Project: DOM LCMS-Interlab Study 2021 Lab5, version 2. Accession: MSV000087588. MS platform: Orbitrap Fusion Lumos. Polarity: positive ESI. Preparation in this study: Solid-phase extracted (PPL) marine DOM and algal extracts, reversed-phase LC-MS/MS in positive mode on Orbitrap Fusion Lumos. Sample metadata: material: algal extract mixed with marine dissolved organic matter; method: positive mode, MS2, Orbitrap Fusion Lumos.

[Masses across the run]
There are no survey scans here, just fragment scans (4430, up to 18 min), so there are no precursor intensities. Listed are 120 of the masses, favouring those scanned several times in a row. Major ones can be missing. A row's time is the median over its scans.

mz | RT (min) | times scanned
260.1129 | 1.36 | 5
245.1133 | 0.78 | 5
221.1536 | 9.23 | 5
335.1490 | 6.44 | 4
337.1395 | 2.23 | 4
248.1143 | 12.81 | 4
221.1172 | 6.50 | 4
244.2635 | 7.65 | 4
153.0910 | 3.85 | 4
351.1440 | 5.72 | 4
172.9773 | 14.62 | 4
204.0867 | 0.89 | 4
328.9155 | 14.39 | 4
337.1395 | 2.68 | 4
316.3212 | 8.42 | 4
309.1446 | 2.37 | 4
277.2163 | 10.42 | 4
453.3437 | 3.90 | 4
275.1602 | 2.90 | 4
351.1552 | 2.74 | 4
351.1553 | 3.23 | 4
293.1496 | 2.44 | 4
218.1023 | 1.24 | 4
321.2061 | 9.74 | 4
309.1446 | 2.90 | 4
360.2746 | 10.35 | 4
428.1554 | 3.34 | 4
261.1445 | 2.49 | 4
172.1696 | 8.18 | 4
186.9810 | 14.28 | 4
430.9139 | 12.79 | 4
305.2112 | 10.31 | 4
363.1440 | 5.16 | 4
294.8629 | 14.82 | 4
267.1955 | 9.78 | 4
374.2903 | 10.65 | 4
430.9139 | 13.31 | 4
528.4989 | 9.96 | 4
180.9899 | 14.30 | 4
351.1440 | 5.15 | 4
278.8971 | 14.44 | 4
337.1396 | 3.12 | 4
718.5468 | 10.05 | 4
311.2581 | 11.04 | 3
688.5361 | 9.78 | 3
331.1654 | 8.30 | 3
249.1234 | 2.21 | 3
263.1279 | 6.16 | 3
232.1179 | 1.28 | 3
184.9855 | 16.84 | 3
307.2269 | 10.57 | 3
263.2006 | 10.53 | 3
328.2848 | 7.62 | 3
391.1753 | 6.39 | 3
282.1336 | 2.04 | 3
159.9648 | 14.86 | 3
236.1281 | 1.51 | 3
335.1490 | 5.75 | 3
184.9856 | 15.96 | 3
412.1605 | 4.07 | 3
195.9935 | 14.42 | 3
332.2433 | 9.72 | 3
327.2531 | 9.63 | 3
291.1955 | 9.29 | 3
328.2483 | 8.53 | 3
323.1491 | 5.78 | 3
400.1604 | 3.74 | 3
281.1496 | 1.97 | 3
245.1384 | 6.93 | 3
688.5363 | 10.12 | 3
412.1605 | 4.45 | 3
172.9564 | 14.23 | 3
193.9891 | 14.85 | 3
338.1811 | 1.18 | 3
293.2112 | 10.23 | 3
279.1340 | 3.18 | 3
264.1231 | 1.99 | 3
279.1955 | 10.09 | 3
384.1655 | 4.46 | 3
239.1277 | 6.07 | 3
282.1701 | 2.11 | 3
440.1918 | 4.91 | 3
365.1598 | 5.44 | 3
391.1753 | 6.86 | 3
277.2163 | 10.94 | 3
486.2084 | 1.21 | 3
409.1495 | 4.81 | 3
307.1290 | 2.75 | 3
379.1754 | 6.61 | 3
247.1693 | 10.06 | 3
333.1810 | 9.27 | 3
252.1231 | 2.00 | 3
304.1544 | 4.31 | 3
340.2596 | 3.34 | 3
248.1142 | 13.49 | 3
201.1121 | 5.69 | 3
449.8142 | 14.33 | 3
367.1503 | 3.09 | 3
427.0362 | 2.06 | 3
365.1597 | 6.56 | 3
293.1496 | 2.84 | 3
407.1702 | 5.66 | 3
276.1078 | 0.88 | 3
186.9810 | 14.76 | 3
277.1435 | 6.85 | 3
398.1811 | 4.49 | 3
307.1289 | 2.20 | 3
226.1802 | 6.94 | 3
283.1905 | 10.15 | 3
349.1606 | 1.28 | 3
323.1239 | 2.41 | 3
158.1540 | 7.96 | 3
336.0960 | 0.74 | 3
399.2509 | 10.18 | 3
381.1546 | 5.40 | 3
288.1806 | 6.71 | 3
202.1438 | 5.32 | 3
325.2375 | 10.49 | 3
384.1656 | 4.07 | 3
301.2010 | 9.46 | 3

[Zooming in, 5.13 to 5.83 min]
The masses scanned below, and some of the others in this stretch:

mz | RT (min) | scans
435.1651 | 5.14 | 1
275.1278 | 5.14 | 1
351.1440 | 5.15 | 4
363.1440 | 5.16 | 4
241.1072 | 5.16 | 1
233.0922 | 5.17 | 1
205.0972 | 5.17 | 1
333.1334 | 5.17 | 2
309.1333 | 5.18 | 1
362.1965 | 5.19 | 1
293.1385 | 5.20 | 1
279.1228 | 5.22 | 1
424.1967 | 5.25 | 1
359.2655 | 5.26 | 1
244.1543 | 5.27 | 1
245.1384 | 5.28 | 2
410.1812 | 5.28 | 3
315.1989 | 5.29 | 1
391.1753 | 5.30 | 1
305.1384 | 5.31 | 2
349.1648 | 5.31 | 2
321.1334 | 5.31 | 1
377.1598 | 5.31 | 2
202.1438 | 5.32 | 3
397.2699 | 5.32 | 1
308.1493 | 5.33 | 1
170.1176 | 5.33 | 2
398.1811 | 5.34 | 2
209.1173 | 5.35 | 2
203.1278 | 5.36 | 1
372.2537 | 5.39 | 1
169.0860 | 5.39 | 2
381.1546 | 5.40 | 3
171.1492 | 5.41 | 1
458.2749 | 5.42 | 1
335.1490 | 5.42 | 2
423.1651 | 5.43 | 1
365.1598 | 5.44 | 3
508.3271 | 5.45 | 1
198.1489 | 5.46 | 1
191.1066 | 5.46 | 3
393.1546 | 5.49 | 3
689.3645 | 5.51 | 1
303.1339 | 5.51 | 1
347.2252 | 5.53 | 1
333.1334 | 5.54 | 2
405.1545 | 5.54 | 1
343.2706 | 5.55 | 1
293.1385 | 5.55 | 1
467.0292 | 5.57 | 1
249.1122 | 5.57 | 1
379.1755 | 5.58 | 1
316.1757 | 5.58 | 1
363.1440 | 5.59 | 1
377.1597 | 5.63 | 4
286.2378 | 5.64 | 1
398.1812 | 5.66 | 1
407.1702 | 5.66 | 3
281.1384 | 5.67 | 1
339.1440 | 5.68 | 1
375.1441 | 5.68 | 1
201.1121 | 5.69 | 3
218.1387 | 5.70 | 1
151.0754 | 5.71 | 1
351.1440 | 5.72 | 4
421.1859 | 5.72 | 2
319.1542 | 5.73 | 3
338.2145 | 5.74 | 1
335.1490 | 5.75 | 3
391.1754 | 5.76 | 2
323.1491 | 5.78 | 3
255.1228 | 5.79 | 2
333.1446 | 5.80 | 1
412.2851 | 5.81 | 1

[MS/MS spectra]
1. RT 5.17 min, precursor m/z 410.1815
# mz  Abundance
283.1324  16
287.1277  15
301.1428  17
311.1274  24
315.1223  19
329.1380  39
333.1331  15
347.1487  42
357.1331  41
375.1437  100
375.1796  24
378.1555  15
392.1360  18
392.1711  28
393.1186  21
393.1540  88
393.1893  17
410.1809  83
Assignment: Ion C20H28NO8+, likely [M+NH4]+ of C20H24O8; structure open.
Peak assignments:
410.1809 precursor
393.1540 C20H25O8+
375.1437 C20H23O7+
357.1331 C20H21O6+
347.1487 C19H23O6+
333.1331 C18H21O6+
329.1380 C19H21O5+
315.1223 C18H19O5+
311.1274 C19H19O4+
301.1428 C18H21O4+
287.1277 C17H19O4+
283.1324 C18H19O3+

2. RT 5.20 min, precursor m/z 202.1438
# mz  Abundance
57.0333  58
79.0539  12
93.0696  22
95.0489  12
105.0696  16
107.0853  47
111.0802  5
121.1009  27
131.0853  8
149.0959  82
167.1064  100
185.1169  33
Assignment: Ion C10H20NO3+, likely [M+NH4]+ of C10H16O3; structure open.
Possible structures for C10H16O3 [M+NH4]+ (probability):
0.17 CC(=O)CCCCC1CCC(=O)O1 (in silico)
0.03 CC(=O)CCC1CC(=O)OC1(C)C
0.03 6,6-dimethyl-5-(2-oxopropyl)oxan-2-one, CC(=O)CC1CCC(=O)OC1(C)C
0.77 something else
Peak assignments:
185.1169 C10H17O3+
167.1064 C10H15O2+
149.0959 C10H13O+
131.0853 C10H11+
121.1009 C9H13+
111.0802 C7H11O+
107.0853 C8H11+
105.0696 C8H9+
95.0489 C6H7O+
93.0696 C7H9+
79.0539 C6H7+
57.0333 C3H5O+

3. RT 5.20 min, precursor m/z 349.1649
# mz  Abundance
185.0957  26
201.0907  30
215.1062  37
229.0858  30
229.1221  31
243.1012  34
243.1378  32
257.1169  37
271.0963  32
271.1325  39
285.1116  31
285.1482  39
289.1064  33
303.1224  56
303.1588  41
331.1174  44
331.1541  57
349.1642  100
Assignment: The ion is C19H25O6+.
Peak assignments:
349.1642 precursor
331.1541 C19H23O5+
303.1588 C18H23O4+
303.1224 C17H19O5+
289.1064 C16H17O5+
285.1482 C18H21O3+
285.1116 C17H17O4+
271.1325 C17H19O3+
271.0963 C16H15O4+
257.1169 C16H17O3+
243.1378 C16H19O2+
243.1012 C15H15O3+
229.1221 C15H17O2+
229.0858 C14H13O3+
215.1062 C14H15O2+
201.0907 C13H13O2+
185.0957 C13H13O+

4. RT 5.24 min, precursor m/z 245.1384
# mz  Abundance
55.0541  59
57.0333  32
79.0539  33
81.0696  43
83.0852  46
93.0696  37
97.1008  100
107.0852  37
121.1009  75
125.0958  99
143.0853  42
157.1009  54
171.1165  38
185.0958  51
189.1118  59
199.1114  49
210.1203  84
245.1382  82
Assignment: The ion is C12H21O5+.
Peak assignments:
245.1382 precursor
189.1118 C9H17O4+
143.0853 C11H11+
125.0958 C8H13O+
121.1009 C9H13+
107.0852 C8H11+
97.1008 C7H13+
93.0696 C7H9+
83.0852 C6H11+
81.0696 C6H9+
79.0539 C6H7+
57.0333 C3H5O+
55.0541 C4H7+

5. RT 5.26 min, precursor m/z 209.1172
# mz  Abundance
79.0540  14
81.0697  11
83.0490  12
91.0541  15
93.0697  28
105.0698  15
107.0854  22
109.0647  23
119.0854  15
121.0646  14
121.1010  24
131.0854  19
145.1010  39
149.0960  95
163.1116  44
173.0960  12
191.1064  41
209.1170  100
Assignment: The ion is C12H17O3+.
Peak assignments:
209.1170 precursor
191.1064 C12H15O2+
173.0960 C12H13O+
163.1116 C11H15O+
149.0960 C10H13O+
145.1010 C11H13+
131.0854 C10H11+
121.1010 C9H13+
121.0646 C8H9O+
119.0854 C9H11+
109.0647 C7H9O+
107.0854 C8H11+
105.0698 C8H9+
93.0697 C7H9+
91.0541 C7H7+
83.0490 C5H7O+
81.0697 C6H9+
79.0540 C6H7+

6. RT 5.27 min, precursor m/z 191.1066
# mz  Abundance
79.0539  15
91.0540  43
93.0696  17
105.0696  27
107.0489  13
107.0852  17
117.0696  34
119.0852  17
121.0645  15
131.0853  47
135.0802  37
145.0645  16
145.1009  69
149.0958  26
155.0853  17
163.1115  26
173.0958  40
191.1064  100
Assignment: The ion is C12H15O2+.
Peak assignments:
191.1064 precursor
173.0958 C12H13O+
163.1115 C11H15O+
155.0853 C12H11+
149.0958 C10H13O+
145.1009 C11H13+
145.0645 C10H9O+
135.0802 C9H11O+
131.0853 C10H11+
121.0645 C8H9O+
119.0852 C9H11+
117.0696 C9H9+
107.0852 C8H11+
107.0489 C7H7O+
105.0696 C8H9+
93.0696 C7H9+
91.0540 C7H7+
79.0539 C6H7+

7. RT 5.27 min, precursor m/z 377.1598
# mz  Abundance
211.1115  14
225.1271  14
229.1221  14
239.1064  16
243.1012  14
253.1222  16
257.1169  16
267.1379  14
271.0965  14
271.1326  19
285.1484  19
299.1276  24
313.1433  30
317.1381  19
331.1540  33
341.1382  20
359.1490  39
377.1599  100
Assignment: Ion C20H25O7+, likely [M+H]+ of C20H24O7; structure open.
Peak assignments:
377.1599 precursor
359.1490 C20H23O6+
341.1382 C20H21O5+
331.1540 C19H23O5+
317.1381 C18H21O5+
313.1433 C19H21O4+
299.1276 C18H19O4+
285.1484 C18H21O3+
271.1326 C17H19O3+
271.0965 C16H15O4+
267.1379 C18H19O2+
257.1169 C16H17O3+
253.1222 C17H17O2+
243.1012 C15H15O3+
239.1064 C16H15O2+
229.1221 C15H17O2+
225.1271 C16H17O+
211.1115 C15H15O+

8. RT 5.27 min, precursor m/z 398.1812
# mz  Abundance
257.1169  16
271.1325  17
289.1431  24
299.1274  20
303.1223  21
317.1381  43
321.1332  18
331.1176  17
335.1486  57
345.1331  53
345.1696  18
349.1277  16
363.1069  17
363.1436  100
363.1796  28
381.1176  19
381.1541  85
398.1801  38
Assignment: The ion is C19H28NO8+.
Peak assignments:
398.1801 precursor
381.1541 C19H25O8+
363.1436 C19H23O7+
349.1277 C18H21O7+
345.1331 C19H21O6+
335.1486 C18H23O6+
331.1176 C18H19O6+
321.1332 C17H21O6+
317.1381 C18H21O5+
303.1223 C17H19O5+
299.1274 C18H19O4+
289.1431 C17H21O4+
271.1325 C17H19O3+
257.1169 C16H17O3+

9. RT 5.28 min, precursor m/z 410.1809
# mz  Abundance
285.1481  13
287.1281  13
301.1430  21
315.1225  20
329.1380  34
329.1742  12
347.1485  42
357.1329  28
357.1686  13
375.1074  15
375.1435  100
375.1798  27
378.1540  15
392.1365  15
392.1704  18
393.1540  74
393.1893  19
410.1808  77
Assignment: The ion is C20H28NO8+.
Peak assignments:
410.1808 precursor
393.1540 C20H25O8+
392.1704 C20H26NO7+
378.1540 C19H24NO7+
375.1435 C20H23O7+
357.1329 C20H21O6+
347.1485 C19H23O6+
329.1380 C19H21O5+
315.1225 C18H19O5+
301.1430 C18H21O4+
287.1281 C17H19O4+
285.1481 C18H21O3+

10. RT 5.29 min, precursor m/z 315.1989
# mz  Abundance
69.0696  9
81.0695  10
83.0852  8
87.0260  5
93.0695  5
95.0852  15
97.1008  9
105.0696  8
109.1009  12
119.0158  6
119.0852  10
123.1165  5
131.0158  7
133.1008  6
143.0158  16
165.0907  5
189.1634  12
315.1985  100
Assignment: Candidate ion formulas, none certain: C17H31O3S+, score 0.60. If C17H31O3S+: fragments: 189.1634 C14H21+, 165.0907 C10H13O2+, 143.0158 C6H7O2S+, 133.1008 C10H13+, 131.0158 C5H7O2S+, 123.1165 C9H15+, 119.0852 C9H11+, 119.0158 C4H7O2S+, 109.1009 C8H13+, 105.0696 C8H9+, 97.1008 C7H13+, 95.0852 C7H11+, 93.0695 C7H9+, 87.0260 C4H7S+, 83.0852 C6H11+, 81.0695 C6H9+, 69.0696 C5H9+.

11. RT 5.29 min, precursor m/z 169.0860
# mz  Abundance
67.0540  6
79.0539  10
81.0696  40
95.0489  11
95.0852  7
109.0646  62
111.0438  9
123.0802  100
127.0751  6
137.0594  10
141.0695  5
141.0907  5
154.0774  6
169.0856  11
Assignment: The ion is C9H13O3+.
Peak assignments:
169.0856 precursor
141.0907 C8H13O2+
137.0594 C8H9O2+
127.0751 C7H11O2+
123.0802 C8H11O+
111.0438 C6H7O2+
109.0646 C7H9O+
95.0852 C7H11+
95.0489 C6H7O+
81.0696 C6H9+
79.0539 C6H7+
67.0540 C5H7+

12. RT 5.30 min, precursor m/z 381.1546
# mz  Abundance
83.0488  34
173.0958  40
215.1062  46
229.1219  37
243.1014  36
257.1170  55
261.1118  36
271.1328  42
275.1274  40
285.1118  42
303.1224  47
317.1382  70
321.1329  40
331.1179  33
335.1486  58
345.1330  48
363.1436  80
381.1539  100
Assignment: The ion is C19H25O8+.
Peak assignments:
381.1539 precursor
363.1436 C19H23O7+
345.1330 C19H21O6+
335.1486 C18H23O6+
331.1179 C18H19O6+
321.1329 C17H21O6+
317.1382 C18H21O5+
303.1224 C17H19O5+
285.1118 C17H17O4+
275.1274 C16H19O4+
271.1328 C17H19O3+
261.1118 C15H17O4+
257.1170 C16H17O3+
243.1014 C15H15O3+
229.1219 C15H17O2+
215.1062 C14H15O2+
173.0958 C12H13O+
83.0488 C5H7O+

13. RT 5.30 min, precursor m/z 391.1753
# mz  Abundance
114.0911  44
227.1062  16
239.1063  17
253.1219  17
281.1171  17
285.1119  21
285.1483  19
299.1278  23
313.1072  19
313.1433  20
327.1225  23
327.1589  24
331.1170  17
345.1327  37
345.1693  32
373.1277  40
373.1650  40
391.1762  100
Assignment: Ion C21H27O7+, likely [M+H]+ of C21H26O7; structure open.
Peak assignments:
391.1762 precursor
345.1693 C20H25O5+
345.1327 C19H21O6+
331.1170 C18H19O6+
327.1589 C20H23O4+
327.1225 C19H19O5+
313.1433 C19H21O4+
313.1072 C18H17O5+
299.1278 C18H19O4+
285.1483 C18H21O3+
285.1119 C17H17O4+
281.1171 C18H17O3+
253.1219 C17H17O2+
239.1063 C16H15O2+
227.1062 C15H15O2+

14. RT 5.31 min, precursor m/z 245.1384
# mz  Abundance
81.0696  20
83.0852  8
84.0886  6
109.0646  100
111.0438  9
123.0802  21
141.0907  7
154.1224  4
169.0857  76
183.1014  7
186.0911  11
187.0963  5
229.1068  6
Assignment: Ion C12H21O5+, likely [M+H]+ of C12H20O5; structure open.
Peak assignments:
229.1068 C11H17O5+
183.1014 C10H15O3+
169.0857 C9H13O3+
141.0907 C8H13O2+
123.0802 C8H11O+
111.0438 C6H7O2+
109.0646 C7H9O+
83.0852 C6H11+
81.0696 C6H9+

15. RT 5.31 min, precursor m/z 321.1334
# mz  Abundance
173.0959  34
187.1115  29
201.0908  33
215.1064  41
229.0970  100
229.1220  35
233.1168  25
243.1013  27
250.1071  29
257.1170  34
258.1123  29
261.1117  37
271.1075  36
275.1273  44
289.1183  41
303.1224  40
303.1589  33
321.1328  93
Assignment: Ion C17H21O6+, likely [M+H]+ of C17H20O6; structure open.
Peak assignments:
321.1328 precursor
303.1224 C17H19O5+
275.1273 C16H19O4+
261.1117 C15H17O4+
257.1170 C16H17O3+
243.1013 C15H15O3+
233.1168 C14H17O3+
229.1220 C15H17O2+
215.1064 C14H15O2+
201.0908 C13H13O2+
187.1115 C13H15O+
173.0959 C12H13O+

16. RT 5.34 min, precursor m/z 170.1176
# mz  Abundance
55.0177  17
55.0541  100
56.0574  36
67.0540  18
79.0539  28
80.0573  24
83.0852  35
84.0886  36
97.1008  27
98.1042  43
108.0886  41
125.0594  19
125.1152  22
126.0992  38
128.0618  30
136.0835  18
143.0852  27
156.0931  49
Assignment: The ion is C9H16NO2+. Possibly formed in the source. Much of the strong signal is not assigned to this ion.

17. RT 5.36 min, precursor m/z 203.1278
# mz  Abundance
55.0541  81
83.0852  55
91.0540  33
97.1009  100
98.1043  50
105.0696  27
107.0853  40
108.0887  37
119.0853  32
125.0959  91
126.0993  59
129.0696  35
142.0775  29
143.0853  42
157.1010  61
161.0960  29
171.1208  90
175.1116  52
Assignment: Tentatively COC(=O)CCCCCCCC(=O)O or a related isomer (C10H18O4, [M+H]+).

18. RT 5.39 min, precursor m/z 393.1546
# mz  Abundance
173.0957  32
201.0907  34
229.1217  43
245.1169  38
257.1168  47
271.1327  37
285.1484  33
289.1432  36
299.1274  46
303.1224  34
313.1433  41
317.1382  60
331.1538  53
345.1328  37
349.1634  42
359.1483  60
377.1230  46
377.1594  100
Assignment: Best ion formula, uncertain: C20H25O8+.
Peak assignments:
377.1230 C19H21O8+
349.1634 C19H25O6+
345.1328 C19H21O6+
331.1538 C19H23O5+
317.1382 C18H21O5+
313.1433 C19H21O4+
303.1224 C17H19O5+
299.1274 C18H19O4+
289.1432 C17H21O4+
285.1484 C18H21O3+
271.1327 C17H19O3+
257.1168 C16H17O3+
245.1169 C15H17O3+
229.1217 C15H17O2+
201.0907 C13H13O2+
173.0957 C12H13O+

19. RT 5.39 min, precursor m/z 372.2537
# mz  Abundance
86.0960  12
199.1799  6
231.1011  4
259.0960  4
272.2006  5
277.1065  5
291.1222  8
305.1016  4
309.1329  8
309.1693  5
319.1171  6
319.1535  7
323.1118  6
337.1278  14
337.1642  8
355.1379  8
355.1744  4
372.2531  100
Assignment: Fragments with one fitting formula: 86.0960 C5H12N+. Commonly read as 86.0960 (leucine or isoleucine immonium), though other structures fit.

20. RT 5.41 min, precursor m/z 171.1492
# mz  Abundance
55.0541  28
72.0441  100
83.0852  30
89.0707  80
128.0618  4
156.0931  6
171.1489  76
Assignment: Ion C9H19N2O+, likely [M+H]+ of C9H18N2O; structure open.
Possible structures for C9H18N2O [M+H]+ (probability):
0.28 3-Cyclohexyl-1,1-dimethylurea, CN(C)C(=O)NC1CCCCC1
0.72 something else
Peak assignments:
171.1489 precursor
89.0707 C3H9N2O+
83.0852 C6H11+
72.0441 C3H6NO+
55.0541 C4H7+

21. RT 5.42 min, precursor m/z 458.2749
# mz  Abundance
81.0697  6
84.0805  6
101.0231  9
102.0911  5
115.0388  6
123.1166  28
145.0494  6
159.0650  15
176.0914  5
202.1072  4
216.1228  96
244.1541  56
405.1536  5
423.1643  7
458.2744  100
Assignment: [M+H]+ of C23H39NO8; best candidate, uncertain: CCCOC(=O)CCC(=O)OC1CC(C)(C)N(CCOC(=O)CCC(=O)OC)C(C)(C)C1.
Possible structures for C23H39NO8 [M+H]+ (probability):
0.63 CCCOC(=O)CCC(=O)OC1CC(C)(C)N(CCOC(=O)CCC(=O)OC)C(C)(C)C1
0.37 something else
Peak assignments:
458.2744 precursor
244.1541 C12H22NO4+
216.1228 C10H18NO4+
202.1072 C9H16NO4+
176.0914 C7H14NO4+
159.0650 C7H11O4+
145.0494 C6H9O4+
123.1166 C9H15+
115.0388 C5H7O3+
102.0911 C5H12NO+
101.0231 C4H5O3+
84.0805 C5H10N+
81.0697 C6H9+

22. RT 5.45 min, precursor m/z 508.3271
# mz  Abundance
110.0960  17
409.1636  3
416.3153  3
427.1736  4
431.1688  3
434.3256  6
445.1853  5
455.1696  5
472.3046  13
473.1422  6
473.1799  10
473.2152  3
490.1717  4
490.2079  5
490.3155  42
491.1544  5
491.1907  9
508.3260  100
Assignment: Best ion formula, uncertain: C28H46NO7+.
Peak assignments:
508.3260 precursor
490.3155 C28H44NO6+
472.3046 C28H42NO5+
434.3256 C26H44NO4+
416.3153 C26H42NO3+
110.0960 C7H12N+

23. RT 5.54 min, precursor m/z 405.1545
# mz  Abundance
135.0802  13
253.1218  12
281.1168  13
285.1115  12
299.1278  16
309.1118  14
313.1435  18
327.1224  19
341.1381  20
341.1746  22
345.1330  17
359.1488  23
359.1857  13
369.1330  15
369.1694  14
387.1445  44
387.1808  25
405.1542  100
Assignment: The ion is C21H25O8+.
Peak assignments:
405.1542 precursor
369.1330 C21H21O6+
359.1488 C20H23O6+
345.1330 C19H21O6+
341.1381 C20H21O5+
327.1224 C19H19O5+
313.1435 C19H21O4+
309.1118 C19H17O4+
299.1278 C18H19O4+
285.1115 C17H17O4+
281.1168 C18H17O3+
253.1218 C17H17O2+
135.0802 C9H11O+

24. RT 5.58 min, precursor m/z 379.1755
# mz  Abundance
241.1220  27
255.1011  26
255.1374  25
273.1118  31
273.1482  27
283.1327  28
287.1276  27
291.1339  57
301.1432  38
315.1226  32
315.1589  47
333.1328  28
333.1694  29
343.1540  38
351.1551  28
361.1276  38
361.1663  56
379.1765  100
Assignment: Ion C20H27O7+, likely [M+H]+ of C20H26O7; structure open.
Peak assignments:
379.1765 precursor
343.1540 C20H23O5+
333.1694 C19H25O5+
333.1328 C18H21O6+
315.1589 C19H23O4+
315.1226 C18H19O5+
301.1432 C18H21O4+
287.1276 C17H19O4+
283.1327 C18H19O3+
273.1482 C17H21O3+
273.1118 C16H17O4+
255.1374 C17H19O2+
241.1220 C16H17O2+

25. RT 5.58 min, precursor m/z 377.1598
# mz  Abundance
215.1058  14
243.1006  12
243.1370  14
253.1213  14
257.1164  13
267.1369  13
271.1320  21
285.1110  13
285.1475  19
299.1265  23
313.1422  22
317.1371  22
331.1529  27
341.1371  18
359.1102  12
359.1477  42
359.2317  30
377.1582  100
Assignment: Ion C20H25O7+, likely [M+H]+ of C20H24O7; structure open.
Peak assignments:
377.1582 precursor
359.1477 C20H23O6+
341.1371 C20H21O5+
331.1529 C19H23O5+
317.1371 C18H21O5+
313.1422 C19H21O4+
299.1265 C18H19O4+
285.1475 C18H21O3+
285.1110 C17H17O4+
271.1320 C17H19O3+
267.1369 C18H19O2+
257.1164 C16H17O3+
253.1213 C17H17O2+
243.1370 C16H19O2+
243.1006 C15H15O3+
215.1058 C14H15O2+

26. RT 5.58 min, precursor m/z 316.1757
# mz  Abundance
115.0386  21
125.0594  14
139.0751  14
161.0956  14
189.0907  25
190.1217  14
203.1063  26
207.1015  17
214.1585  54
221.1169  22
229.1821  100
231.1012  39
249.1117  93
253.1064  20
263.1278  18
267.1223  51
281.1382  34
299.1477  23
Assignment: Ion C15H26NO6+, likely [M+NH4]+ of C15H22O6; structure open.
Peak assignments:
299.1477 C15H23O6+
281.1382 C15H21O5+
267.1223 C14H19O5+
263.1278 C15H19O4+
253.1064 C13H17O5+
249.1117 C14H17O4+
231.1012 C14H15O3+
221.1169 C13H17O3+
207.1015 C12H15O3+
203.1063 C13H15O2+
190.1217 C12H16NO+
189.0907 C12H13O2+
161.0956 C11H13O+
139.0751 C8H11O2+
125.0594 C7H9O2+
115.0386 C5H7O3+

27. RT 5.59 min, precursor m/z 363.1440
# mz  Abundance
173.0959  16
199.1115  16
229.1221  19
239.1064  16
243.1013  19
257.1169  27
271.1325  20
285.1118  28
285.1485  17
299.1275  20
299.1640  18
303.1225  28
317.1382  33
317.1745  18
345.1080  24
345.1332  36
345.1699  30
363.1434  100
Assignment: Ion C19H23O7+, likely [M+H]+ of C19H22O7; structure open.
Peak assignments:
363.1434 precursor
345.1332 C19H21O6+
317.1382 C18H21O5+
303.1225 C17H19O5+
299.1275 C18H19O4+
285.1485 C18H21O3+
285.1118 C17H17O4+
271.1325 C17H19O3+
257.1169 C16H17O3+
243.1013 C15H15O3+
239.1064 C16H15O2+
229.1221 C15H17O2+
199.1115 C14H15O+
173.0959 C12H13O+

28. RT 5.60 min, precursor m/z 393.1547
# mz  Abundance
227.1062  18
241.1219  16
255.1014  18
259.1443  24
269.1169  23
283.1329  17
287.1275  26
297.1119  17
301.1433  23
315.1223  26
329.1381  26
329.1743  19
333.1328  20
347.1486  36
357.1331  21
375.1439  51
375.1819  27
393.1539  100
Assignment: Ion C20H25O8+, likely [M+H]+ of C20H24O8; structure open.
Peak assignments:
393.1539 precursor
375.1439 C20H23O7+
357.1331 C20H21O6+
347.1486 C19H23O6+
333.1328 C18H21O6+
329.1381 C19H21O5+
315.1223 C18H19O5+
301.1433 C18H21O4+
297.1119 C18H17O4+
287.1275 C17H19O4+
283.1329 C18H19O3+
269.1169 C17H17O3+
255.1014 C16H15O3+
241.1219 C16H17O2+
227.1062 C15H15O2+

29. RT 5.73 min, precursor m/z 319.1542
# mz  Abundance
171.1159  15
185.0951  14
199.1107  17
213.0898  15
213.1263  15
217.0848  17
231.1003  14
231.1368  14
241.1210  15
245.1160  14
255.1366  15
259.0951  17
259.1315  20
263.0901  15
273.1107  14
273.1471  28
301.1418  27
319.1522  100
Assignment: Ion C18H23O5+, likely [M+H]+ of C18H22O5; structure open.
Peak assignments:
319.1522 precursor
301.1418 C18H21O4+
273.1471 C17H21O3+
273.1107 C16H17O4+
263.0901 C14H15O5+
259.1315 C16H19O3+
259.0951 C15H15O4+
255.1366 C17H19O2+
245.1160 C15H17O3+
241.1210 C16H17O2+
231.1368 C15H19O2+
231.1003 C14H15O3+
217.0848 C13H13O3+
213.1263 C15H17O+
213.0898 C14H13O2+
199.1107 C14H15O+
185.0951 C13H13O+
171.1159 C13H15+

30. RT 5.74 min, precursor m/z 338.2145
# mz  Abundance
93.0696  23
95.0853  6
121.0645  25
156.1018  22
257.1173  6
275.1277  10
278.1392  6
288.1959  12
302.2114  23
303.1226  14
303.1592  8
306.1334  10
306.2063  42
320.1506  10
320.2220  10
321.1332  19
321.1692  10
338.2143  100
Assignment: Fragments with one fitting formula: 156.1018 C8H14NO2+, 121.0645 C8H9O+, 95.0853 C7H11+, 93.0696 C7H9+.

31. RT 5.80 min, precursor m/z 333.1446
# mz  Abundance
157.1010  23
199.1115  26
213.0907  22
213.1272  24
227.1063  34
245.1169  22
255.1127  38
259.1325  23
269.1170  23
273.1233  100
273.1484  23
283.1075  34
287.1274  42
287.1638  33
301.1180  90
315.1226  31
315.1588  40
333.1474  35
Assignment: Best ion formula, uncertain: C17H21N2O5+. This spectrum alone may not be enough to confirm it.
Peak assignments:
333.1474 precursor
301.1180 C16H17N2O4+
283.1075 C16H15N2O3+
273.1233 C15H17N2O3+
259.1325 C16H19O3+
255.1127 C15H15N2O2+
245.1169 C15H17O3+
227.1063 C15H15O2+
213.1272 C15H17O+
213.0907 C14H13O2+
199.1115 C14H15O+
157.1010 C12H13+

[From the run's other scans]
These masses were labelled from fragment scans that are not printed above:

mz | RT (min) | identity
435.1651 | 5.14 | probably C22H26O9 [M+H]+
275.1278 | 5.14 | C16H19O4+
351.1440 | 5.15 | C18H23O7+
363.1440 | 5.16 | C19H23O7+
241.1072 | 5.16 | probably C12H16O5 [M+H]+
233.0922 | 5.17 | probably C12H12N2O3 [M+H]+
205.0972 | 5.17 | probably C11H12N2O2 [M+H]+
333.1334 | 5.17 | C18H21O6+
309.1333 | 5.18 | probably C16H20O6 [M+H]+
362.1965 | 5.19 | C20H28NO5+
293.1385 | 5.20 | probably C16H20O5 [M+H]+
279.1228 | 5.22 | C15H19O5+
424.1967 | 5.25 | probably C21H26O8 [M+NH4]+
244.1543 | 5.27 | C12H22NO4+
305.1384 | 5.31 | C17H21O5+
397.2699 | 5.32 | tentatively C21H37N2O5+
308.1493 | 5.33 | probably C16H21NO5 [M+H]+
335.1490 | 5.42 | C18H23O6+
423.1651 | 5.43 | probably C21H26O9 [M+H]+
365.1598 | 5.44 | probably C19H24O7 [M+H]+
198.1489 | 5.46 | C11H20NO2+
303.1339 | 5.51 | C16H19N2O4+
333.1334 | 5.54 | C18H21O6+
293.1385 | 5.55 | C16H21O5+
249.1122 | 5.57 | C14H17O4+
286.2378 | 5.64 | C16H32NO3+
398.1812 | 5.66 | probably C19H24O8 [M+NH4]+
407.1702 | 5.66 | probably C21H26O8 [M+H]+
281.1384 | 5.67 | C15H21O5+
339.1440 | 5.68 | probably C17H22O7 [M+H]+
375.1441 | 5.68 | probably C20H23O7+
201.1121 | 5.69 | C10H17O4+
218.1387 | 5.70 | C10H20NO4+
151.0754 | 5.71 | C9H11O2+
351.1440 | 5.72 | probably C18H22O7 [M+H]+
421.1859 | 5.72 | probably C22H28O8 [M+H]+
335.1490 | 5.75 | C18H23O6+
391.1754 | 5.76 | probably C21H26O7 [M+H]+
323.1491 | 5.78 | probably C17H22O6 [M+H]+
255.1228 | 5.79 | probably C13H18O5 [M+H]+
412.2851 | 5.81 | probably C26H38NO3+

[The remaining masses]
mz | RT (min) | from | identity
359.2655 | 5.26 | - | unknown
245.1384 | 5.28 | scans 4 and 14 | probably C12H20O5 [M+H]+
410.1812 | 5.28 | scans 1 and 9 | probably C20H24O8 [M+NH4]+
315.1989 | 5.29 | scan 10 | unknown
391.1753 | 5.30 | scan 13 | probably C21H26O7 [M+H]+
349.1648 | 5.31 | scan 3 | C19H25O6+
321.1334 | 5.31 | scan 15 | probably C17H20O6 [M+H]+
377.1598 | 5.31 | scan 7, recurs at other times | probably C20H24O7 [M+H]+ (perhaps background, or a peak's tail)
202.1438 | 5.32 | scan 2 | probably C10H16O3 [M+NH4]+
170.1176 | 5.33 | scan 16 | probably C9H16NO2+ (the spectrum may be mixed)
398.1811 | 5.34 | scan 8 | C19H28NO8+
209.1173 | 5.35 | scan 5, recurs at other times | C12H17O3+ (perhaps background, or a peak's tail)
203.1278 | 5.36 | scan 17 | tentatively COC(=O)CCCCCCCC(=O)O or an isomer, C10H18O4 [M+H]+
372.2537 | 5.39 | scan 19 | unknown
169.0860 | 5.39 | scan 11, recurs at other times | C9H13O3+ (perhaps background, or a peak's tail)
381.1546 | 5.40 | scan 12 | C19H25O8+
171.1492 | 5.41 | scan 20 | probably C9H18N2O [M+H]+
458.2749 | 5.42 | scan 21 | tentatively CCCOC(=O)CCC(=O)OC1CC(C)(C)N(CCOC(=O)CCC(=O)OC)C(C)(C)C1, C23H39NO8 [M+H]+, usually a lab contaminant
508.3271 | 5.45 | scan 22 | tentatively C28H46NO7+
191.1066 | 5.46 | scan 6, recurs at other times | C12H15O2+ (perhaps background, or a peak's tail)
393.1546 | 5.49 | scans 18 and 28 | probably C20H24O8 [M+H]+
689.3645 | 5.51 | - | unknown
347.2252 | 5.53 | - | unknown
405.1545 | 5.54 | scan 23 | C21H25O8+
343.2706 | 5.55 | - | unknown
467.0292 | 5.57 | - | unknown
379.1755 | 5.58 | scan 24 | probably C20H26O7 [M+H]+
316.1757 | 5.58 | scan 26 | probably C15H22O6 [M+NH4]+
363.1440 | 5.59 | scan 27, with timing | probably [M+H-H2O]+ of the molecule that gives 398.1812 (C19H24O8)
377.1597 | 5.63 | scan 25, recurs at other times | probably C20H24O7 [M+H]+ (perhaps background, or a peak's tail)
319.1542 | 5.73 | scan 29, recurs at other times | probably C18H22O5 [M+H]+ (perhaps background, or a peak's tail)
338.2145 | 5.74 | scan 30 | unknown
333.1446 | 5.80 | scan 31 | tentatively C17H21N2O5+

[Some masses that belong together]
- At 5.66 min, 2 masses probably come from one molecule, C19H24O8: 398.1812 [M+NH4]+ and 363.1440 [M+H-H2O]+.